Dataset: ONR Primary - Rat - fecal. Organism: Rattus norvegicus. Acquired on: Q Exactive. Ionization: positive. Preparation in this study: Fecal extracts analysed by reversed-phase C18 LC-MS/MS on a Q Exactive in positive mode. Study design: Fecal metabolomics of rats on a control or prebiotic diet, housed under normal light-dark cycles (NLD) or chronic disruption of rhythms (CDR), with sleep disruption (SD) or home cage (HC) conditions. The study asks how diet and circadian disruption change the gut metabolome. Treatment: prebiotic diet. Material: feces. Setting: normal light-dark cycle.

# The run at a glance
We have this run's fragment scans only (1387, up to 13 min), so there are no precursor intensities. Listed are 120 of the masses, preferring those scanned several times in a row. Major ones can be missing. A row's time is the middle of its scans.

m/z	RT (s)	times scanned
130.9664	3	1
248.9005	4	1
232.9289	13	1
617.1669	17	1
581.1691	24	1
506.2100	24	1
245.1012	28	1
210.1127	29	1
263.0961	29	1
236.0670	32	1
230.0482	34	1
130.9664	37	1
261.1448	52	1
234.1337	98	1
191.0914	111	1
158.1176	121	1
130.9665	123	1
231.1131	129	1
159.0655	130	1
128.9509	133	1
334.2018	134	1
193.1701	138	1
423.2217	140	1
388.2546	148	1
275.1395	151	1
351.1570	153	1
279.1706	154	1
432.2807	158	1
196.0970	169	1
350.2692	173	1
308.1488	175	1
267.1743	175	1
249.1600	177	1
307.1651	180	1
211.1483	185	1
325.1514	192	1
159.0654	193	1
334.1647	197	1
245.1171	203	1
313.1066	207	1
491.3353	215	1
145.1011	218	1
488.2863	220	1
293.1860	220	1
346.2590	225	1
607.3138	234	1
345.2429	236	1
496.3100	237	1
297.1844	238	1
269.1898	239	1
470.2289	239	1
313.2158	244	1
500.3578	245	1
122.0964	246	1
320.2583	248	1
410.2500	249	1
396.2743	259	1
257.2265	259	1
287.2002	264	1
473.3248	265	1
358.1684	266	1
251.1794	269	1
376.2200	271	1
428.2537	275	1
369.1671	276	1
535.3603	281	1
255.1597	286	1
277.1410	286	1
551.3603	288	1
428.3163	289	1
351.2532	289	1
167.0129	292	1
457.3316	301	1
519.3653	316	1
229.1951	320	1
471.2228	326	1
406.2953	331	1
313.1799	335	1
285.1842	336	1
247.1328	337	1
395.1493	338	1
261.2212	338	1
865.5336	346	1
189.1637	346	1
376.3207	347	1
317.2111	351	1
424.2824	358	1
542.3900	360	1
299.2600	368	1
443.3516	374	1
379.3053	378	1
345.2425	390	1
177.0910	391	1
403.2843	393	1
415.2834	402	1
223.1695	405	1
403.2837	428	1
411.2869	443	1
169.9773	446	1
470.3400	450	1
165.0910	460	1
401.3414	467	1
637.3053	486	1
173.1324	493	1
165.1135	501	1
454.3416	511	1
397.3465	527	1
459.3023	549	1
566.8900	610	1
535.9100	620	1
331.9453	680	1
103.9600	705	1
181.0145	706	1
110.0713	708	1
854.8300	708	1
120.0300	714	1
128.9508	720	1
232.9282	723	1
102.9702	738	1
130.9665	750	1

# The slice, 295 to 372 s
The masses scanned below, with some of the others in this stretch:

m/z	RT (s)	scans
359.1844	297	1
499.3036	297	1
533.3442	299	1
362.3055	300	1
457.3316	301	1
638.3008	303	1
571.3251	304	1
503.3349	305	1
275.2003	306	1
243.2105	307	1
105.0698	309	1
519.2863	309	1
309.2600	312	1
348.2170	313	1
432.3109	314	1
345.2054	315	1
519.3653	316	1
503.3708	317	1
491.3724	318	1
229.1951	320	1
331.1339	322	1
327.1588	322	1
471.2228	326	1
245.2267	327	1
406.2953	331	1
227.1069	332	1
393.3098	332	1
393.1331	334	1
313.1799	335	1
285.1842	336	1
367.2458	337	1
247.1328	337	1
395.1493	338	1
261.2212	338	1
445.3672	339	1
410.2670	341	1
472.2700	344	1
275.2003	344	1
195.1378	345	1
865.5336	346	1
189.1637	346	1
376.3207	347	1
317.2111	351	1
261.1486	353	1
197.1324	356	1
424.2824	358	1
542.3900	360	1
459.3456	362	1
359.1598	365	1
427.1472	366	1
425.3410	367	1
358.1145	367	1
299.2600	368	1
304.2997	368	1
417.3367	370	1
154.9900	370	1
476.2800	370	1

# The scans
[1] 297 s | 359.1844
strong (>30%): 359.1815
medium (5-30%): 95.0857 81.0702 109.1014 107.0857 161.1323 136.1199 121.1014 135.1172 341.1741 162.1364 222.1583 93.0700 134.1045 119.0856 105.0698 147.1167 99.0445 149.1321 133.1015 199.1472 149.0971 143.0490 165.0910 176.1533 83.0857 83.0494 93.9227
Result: Losses from the precursor: H2O to 341.1741. Small ions: 161.1323 C12H17+, 149.1321 C11H17+, 147.1167 C11H15+, 135.1172 C10H15+, 133.1015 C10H13+, 121.1014 C9H13+, 119.0856 C9H11+, 109.1014 C8H13+, 107.0857 C8H11+, 105.0698 C8H9+, 99.0445 C5H7O2+, 95.0857 C7H11+, 93.0700 C7H9+, 83.0857 C6H11+, 83.0494 C5H7O+, 81.0702 C6H9+.

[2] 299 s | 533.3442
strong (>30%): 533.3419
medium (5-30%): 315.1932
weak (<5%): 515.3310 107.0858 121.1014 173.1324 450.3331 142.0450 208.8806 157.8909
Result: Small ions: 173.1324 C13H17+, 121.1014 C9H13+, 107.0858 C8H11+.

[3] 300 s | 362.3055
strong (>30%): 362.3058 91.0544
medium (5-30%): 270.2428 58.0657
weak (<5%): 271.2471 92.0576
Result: Likely C[N+](C)(CCCCCCCCCCCCCC(=O)O)Cc1ccccc1 or a close isomer (C23H40NO2, [M]+).
Fragment ions: m/z 58.0657 C3H8N+ | m/z 91.0544 C7H7+ | m/z 270.2428 C16H32NO2+ (loss of C7H8) | m/z 362.3058 precursor

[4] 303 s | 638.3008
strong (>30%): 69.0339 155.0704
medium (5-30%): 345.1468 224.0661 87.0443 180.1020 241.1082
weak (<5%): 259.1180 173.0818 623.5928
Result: [M+NH4]+ of C28H44O15, probably CC(O)CC(=O)OC(C)CC(=O)OC(C)CC(=O)OC(C)CC(=O)OC(C)CC(=O)OC(C)CC(=O)OC(C)CC(=O)O.
Ranked candidates for C28H44O15 [M+NH4]+: CC(O)CC(=O)OC(C)CC(=O)OC(C)CC(=O)OC(C)CC(=O)OC(C)CC(=O)OC(C)CC(=O)OC(C)CC(=O)O: 76% | none of these: 24%
Fragment ions: m/z 69.0339 C4H5O+ | m/z 87.0443 C4H7O2+ | m/z 155.0704 C8H11O3+ | m/z 173.0818 C8H13O4+ | m/z 180.1020 C10H14NO2+ | m/z 241.1082 C12H17O5+ | m/z 259.1180 C12H19O6+

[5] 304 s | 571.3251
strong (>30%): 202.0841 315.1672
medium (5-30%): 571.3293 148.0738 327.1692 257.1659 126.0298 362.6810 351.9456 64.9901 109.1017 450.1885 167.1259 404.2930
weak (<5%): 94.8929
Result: Best ion formula, uncertain: C31H48NaO8+. This scan alone may not settle the call.
Fragment ions: m/z 109.1017 C8H13+ | m/z 571.3293 precursor

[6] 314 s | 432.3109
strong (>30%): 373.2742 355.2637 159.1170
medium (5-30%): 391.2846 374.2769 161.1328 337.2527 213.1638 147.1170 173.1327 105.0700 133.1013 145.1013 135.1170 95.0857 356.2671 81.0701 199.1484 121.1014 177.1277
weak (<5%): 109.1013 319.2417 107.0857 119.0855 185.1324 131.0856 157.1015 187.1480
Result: The ion is C26H42NO4+. This ion alone may not settle the call.
Fragment ions: m/z 81.0701 C6H9+ | m/z 95.0857 C7H11+ | m/z 105.0700 C8H9+ | m/z 107.0857 C8H11+ | m/z 109.1013 C8H13+ | m/z 119.0855 C9H11+ | m/z 121.1014 C9H13+ | m/z 131.0856 C10H11+ | m/z 133.1013 C10H13+ | m/z 135.1170 C10H15+ | m/z 145.1013 C11H13+ | m/z 147.1170 C11H15+ | m/z 159.1170 C12H15+ | m/z 161.1328 C12H17+ | m/z 173.1327 C13H17+ | m/z 177.1277 C12H17O+ | m/z 185.1324 C14H17+ | m/z 199.1484 C15H19+ | m/z 213.1638 C16H21+ | m/z 319.2417 C24H31+ | m/z 337.2527 C24H33O+ | m/z 355.2637 C24H35O2+ (loss of C2H7NO2) | m/z 373.2742 C24H37O3+ (loss of C2H5NO) | m/z 391.2846 C24H39O4+ (loss of C2H3N)

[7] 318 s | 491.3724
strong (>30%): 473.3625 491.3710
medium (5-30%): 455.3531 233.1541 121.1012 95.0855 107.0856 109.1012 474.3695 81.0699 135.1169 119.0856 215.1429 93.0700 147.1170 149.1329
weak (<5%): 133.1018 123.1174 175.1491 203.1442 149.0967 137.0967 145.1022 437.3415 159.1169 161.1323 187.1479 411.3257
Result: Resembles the [M+H]+ spectrum of a known compound (C=C(C)C1CCC2(C)C(CCC3C4(C)CCC(C)(C)C(O)C4CCC32C)C1(C)CCC(=O)O, m/z 459.3833); the precursor differs by +O2. Ion C30H51O5+, neutral C30H50O5. Treat the relationship as a lead only.
Fragment ions: m/z 81.0699 C6H9+ | m/z 93.0700 C7H9+ | m/z 95.0855 C7H11+ | m/z 107.0856 C8H11+ | m/z 109.1012 C8H13+ | m/z 119.0856 C9H11+ | m/z 121.1012 C9H13+ | m/z 123.1174 C9H15+ | m/z 133.1018 C10H13+ | m/z 135.1169 C10H15+ | m/z 145.1022 C11H13+ | m/z 147.1170 C11H15+ | m/z 149.0967 C10H13O+ | m/z 233.1541 C15H21O2+ | m/z 455.3531 C30H47O3+ (loss of 2 H2O) | m/z 473.3625 C30H49O4+ (loss of H2O) | m/z 491.3710 precursor

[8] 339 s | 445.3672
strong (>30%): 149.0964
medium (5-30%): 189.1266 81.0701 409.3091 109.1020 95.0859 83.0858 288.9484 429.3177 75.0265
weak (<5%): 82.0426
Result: The ion is C29H49O3+. Likely class: Prenol lipids.
Ranked candidates for C29H48O3 [M+H]+: Cc1cc(C)c2c(c1C)OC(C)(CCCC(C)CCCC(C)CCCC(C)C(=O)O)CC2 (in silico): 12% | none of these: 88%
Fragment ions: m/z 81.0701 C6H9+ | m/z 83.0858 C6H11+ | m/z 95.0859 C7H11+ | m/z 109.1020 C8H13+ | m/z 149.0964 C10H13O+

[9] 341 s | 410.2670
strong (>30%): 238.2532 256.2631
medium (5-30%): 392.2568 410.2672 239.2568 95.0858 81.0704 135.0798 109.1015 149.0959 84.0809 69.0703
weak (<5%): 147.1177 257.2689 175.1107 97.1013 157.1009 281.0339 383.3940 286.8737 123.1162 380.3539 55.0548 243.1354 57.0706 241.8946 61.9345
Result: [M+H]+ of LPE O-14:1, C19H40NO6P.
Fragment ions: m/z 69.0703 C5H9+ | m/z 81.0704 C6H9+ | m/z 84.0809 C5H10N+ | m/z 95.0858 C7H11+ | m/z 97.1013 C7H13+ | m/z 109.1015 C8H13+ | m/z 135.0798 C9H11O+ | m/z 147.1177 C11H15+ | m/z 149.0959 C10H13O+ | m/z 157.1009 C12H13+ | m/z 238.2532 C16H32N+ | m/z 256.2631 C16H34NO+ | m/z 392.2568 C19H39NO5P+ (loss of H2O) | m/z 410.2672 precursor

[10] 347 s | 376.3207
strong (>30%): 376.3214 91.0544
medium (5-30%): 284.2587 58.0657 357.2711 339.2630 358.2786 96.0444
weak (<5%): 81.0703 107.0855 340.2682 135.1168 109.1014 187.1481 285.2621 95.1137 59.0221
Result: Ion C24H42NO2+, likely [M]+ of C24H42NO2; structure open.
Ranked candidates for C24H42NO2 [M]+: C[N+](C)(CCCCCCCCCCCCCCC(=O)O)Cc1ccccc1 (in silico): 18% | none of these: 82%
Fragment ions: m/z 58.0657 C3H8N+ | m/z 81.0703 C6H9+ | m/z 91.0544 C7H7+ | m/z 96.0444 C5H6NO+ | m/z 284.2587 C17H34NO2+ (loss of C7H8) | m/z 376.3214 precursor

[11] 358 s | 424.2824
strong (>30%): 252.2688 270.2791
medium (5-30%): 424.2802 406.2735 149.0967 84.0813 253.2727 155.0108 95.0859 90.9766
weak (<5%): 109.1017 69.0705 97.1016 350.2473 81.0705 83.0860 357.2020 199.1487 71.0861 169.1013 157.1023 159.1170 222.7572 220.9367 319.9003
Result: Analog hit: LPE O-16:1 | [M+H]+ | delta -14.0157 | -CH2. That gives C20H42NO6P ([M+H]+). Most simply one CH2 fewer (demethylated form or lower homolog), position undetermined. The formula is firmer than the structure.
Fragment ions: m/z 69.0705 C5H9+ | m/z 71.0861 C5H11+ | m/z 81.0705 C6H9+ | m/z 83.0860 C6H11+ | m/z 84.0813 C5H10N+ | m/z 95.0859 C7H11+ | m/z 97.1016 C7H13+ | m/z 155.0108 C3H8O5P+ | m/z 252.2688 C17H34N+ | m/z 270.2791 C17H36NO+ | m/z 350.2473 C17H37NO4P+ (loss of C3H6O2) | m/z 406.2735 C20H41NO5P+ (loss of H2O) | m/z 424.2802 precursor

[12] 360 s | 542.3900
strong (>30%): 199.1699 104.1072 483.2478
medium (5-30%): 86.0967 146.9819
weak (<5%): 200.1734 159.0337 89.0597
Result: The ion is C26H56NO10+. Likely class: Fatty Acyls.
Fragment ions: m/z 199.1699 C12H23O2+

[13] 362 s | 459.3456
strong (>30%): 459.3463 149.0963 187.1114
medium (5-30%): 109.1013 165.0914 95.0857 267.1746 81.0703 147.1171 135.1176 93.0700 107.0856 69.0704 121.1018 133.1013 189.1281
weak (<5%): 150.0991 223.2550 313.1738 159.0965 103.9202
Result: Best ion formula, uncertain: C29H47O4+. This scan alone may not settle the call.
Ranked candidates for C29H46O4 [M+H]+: CC(C)CCCC(C)C1CCC2C3C(=O)C=C4CC(O)(CC(=O)O)CCC4(C)C3CCC12C: 11% | none of these: 89%
Fragment ions: m/z 69.0704 C5H9+ | m/z 81.0703 C6H9+ | m/z 93.0700 C7H9+ | m/z 95.0857 C7H11+ | m/z 107.0856 C8H11+ | m/z 109.1013 C8H13+ | m/z 121.1018 C9H13+ | m/z 133.1013 C10H13+ | m/z 135.1176 C10H15+ | m/z 147.1171 C11H15+ | m/z 149.0963 C10H13O+ | m/z 165.0914 C10H13O2+ | m/z 187.1114 C13H15O+ | m/z 189.1281 C13H17O+ | m/z 459.3463 precursor

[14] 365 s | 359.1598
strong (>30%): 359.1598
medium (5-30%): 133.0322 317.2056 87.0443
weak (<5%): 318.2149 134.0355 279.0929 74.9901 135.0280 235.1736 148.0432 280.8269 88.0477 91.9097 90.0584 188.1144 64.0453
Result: Best ion formula, uncertain: C18H20N6NaO+. This ion alone may not settle the call.

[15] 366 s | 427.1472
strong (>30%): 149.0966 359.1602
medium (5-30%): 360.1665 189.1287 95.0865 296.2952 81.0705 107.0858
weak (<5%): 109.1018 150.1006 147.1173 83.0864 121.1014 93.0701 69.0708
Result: Small ions: 149.0966 C10H13O+, 107.0858 C8H11+, 81.0705 C6H9+.

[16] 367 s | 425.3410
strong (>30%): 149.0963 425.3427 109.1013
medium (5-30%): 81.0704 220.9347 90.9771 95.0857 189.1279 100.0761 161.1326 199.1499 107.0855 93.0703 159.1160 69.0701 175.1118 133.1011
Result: Ion C29H45O2+, likely [M+H]+ of C29H44O2; structure open. Likely class: Prenol lipids.
Ranked candidates for C29H44O2 [M+H]+: alpha-Tocotrienol, CC(C)=CCCC(C)=CCCC(C)=CCCC1(C)CCc2c(C)c(O)c(C)c(C)c2O1: 50% | CC(=CCCC(C)=CCCC(C)=CCCC1(C)CCc2c(C)cc(C)c(C)c2O1)CO (in silico): 4% | none of these: 46%
Fragment ions: m/z 69.0701 C5H9+ | m/z 81.0704 C6H9+ | m/z 93.0703 C7H9+ | m/z 95.0857 C7H11+ | m/z 107.0855 C8H11+ | m/z 109.1013 C8H13+ | m/z 133.1011 C10H13+ | m/z 149.0963 C10H13O+ | m/z 161.1326 C12H17+ | m/z 175.1118 C12H15O+ | m/z 189.1279 C13H17O+ | m/z 425.3427 precursor

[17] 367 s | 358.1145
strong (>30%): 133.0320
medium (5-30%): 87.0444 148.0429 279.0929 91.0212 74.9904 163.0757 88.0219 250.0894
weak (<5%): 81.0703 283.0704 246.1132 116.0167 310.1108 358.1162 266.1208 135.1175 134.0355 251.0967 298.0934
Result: Best ion formula, uncertain: C16H24NO4S2+.
Fragment ions: m/z 74.9904 C2H3OS+ | m/z 87.0444 C4H7O2+ | m/z 88.0219 C3H6NS+ | m/z 91.0212 C3H7OS+ | m/z 133.0320 C5H9O2S+ | m/z 148.0429 C5H10NO2S+ | m/z 163.0757 C10H11O2+ | m/z 250.0894 C13H16NO2S+ | m/z 279.0929 C14H17NO3S+• | m/z 358.1162 precursor

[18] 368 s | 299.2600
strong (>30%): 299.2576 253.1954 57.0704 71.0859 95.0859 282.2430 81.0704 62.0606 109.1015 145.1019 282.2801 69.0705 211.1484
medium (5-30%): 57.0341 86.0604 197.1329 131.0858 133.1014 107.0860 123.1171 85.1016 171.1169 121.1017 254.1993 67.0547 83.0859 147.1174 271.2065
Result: Small ions: 123.1171 C9H15+, 109.1015 C8H13+, 95.0859 C7H11+, 86.0604 C4H8NO+, 85.1016 C6H13+, 83.0859 C6H11+, 81.0704 C6H9+, 71.0859 C5H11+, 69.0705 C5H9+, 67.0547 C5H7+, 62.0606 C2H8NO+, 57.0704 C4H9+, 57.0341 C3H5O+.

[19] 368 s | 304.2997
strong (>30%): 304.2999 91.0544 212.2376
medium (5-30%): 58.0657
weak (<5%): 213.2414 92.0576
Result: Likely Benzododecinium, CCCCCCCCCCCC[N+](C)(C)Cc1ccccc1 or a close isomer (C21H38N, [M]+). Likely class: Benzene and substituted derivatives.
Fragment ions: m/z 58.0657 C3H8N+ | m/z 91.0544 C7H7+ | m/z 212.2376 C14H30N+ (loss of C7H8) | m/z 304.2999 precursor

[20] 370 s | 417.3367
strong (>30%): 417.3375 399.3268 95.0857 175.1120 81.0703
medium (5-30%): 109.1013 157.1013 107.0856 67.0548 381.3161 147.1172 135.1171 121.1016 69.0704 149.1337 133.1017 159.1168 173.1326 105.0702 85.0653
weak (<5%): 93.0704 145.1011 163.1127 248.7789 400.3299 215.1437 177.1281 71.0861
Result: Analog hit: cholestan-6-oxo-3,5-diol (LMST01010126) | CC(C)CCCC(C)C1CCC2C3CC(=O)C4(O)CC(O)CCC4(C)C3CCC12C | [M+H-H2O]+ | delta +15.9949 | +O. Ion formula C27H45O3+. The formula is firmer than the structure.
Fragment ions: m/z 67.0548 C5H7+ | m/z 69.0704 C5H9+ | m/z 71.0861 C5H11+ | m/z 81.0703 C6H9+ | m/z 85.0653 C5H9O+ | m/z 93.0704 C7H9+ | m/z 95.0857 C7H11+ | m/z 105.0702 C8H9+ | m/z 107.0856 C8H11+ | m/z 109.1013 C8H13+ | m/z 121.1016 C9H13+ | m/z 133.1017 C10H13+ | m/z 135.1171 C10H15+ | m/z 145.1011 C11H13+ | m/z 147.1172 C11H15+ | m/z 157.1013 C12H13+ | m/z 159.1168 C12H15+ | m/z 163.1127 C11H15O+ | m/z 173.1326 C13H17+ | m/z 175.1120 C12H15O+ | m/z 177.1281 C12H17O+ | m/z 215.1437 C15H19O+ | m/z 381.3161 C27H41O+ (loss of 2 H2O) | m/z 399.3268 C27H43O2+ (loss of H2O) | m/z 417.3375 precursor

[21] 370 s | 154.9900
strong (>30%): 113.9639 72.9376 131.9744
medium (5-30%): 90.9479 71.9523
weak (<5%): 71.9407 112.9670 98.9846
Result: Likely inorganic or metal-containing ion.

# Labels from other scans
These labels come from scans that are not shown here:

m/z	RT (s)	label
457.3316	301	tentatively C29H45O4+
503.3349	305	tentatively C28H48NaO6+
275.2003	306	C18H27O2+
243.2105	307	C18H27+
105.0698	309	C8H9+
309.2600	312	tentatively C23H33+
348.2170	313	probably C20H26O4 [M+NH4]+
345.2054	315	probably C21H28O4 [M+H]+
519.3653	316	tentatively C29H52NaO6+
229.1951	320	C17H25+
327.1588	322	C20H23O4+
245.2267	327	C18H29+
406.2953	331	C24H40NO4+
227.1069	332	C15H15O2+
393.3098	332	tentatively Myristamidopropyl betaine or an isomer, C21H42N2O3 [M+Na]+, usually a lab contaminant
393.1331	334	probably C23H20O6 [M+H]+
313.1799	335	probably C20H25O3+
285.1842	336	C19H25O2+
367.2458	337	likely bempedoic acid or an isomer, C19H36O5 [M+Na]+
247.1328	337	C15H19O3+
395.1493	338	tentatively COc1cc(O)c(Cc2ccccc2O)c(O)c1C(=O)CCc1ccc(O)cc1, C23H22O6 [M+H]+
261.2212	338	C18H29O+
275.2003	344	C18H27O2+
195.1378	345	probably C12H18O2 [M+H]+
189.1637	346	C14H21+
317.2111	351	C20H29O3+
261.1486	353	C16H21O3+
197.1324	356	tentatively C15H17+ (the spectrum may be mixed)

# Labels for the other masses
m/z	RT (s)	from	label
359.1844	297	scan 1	unknown
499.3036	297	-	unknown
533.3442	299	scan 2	unknown
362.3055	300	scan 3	likely C[N+](C)(CCCCCCCCCCCCCC(=O)O)Cc1ccccc1 or an isomer, C23H40NO2 [M]+
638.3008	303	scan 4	likely CC(O)CC(=O)OC(C)CC(=O)OC(C)CC(=O)OC(C)CC(=O)OC(C)CC(=O)OC(C)CC(=O)OC(C)CC(=O)O, C28H44O15 [M+NH4]+, usually a lab contaminant
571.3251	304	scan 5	tentatively C31H48NaO8+
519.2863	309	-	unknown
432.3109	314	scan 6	probably C26H42NO4+
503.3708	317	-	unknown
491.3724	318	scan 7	probably C30H50O5 [M+H]+
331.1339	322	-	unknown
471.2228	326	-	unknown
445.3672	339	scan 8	C29H49O3+
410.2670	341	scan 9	LPE O-14:1, C19H40NO6P [M+H]+
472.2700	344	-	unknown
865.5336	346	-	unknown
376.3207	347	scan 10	probably C24H42NO2 [M]+
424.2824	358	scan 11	probably C20H42NO6P [M+H]+
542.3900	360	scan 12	C26H56NO10+
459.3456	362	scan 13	tentatively C29H47O4+
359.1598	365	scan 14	tentatively C18H20N6NaO+
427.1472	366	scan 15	unknown
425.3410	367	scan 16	probably C29H44O2 [M+H]+
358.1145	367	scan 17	tentatively C16H24NO4S2+
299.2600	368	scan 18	unknown
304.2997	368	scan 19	likely Benzododecinium or an isomer, C21H38N [M]+, usually a lab contaminant
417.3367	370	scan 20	C27H45O3+
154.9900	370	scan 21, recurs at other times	probably an inorganic or metal-containing ion (perhaps background, or a peak's tail)
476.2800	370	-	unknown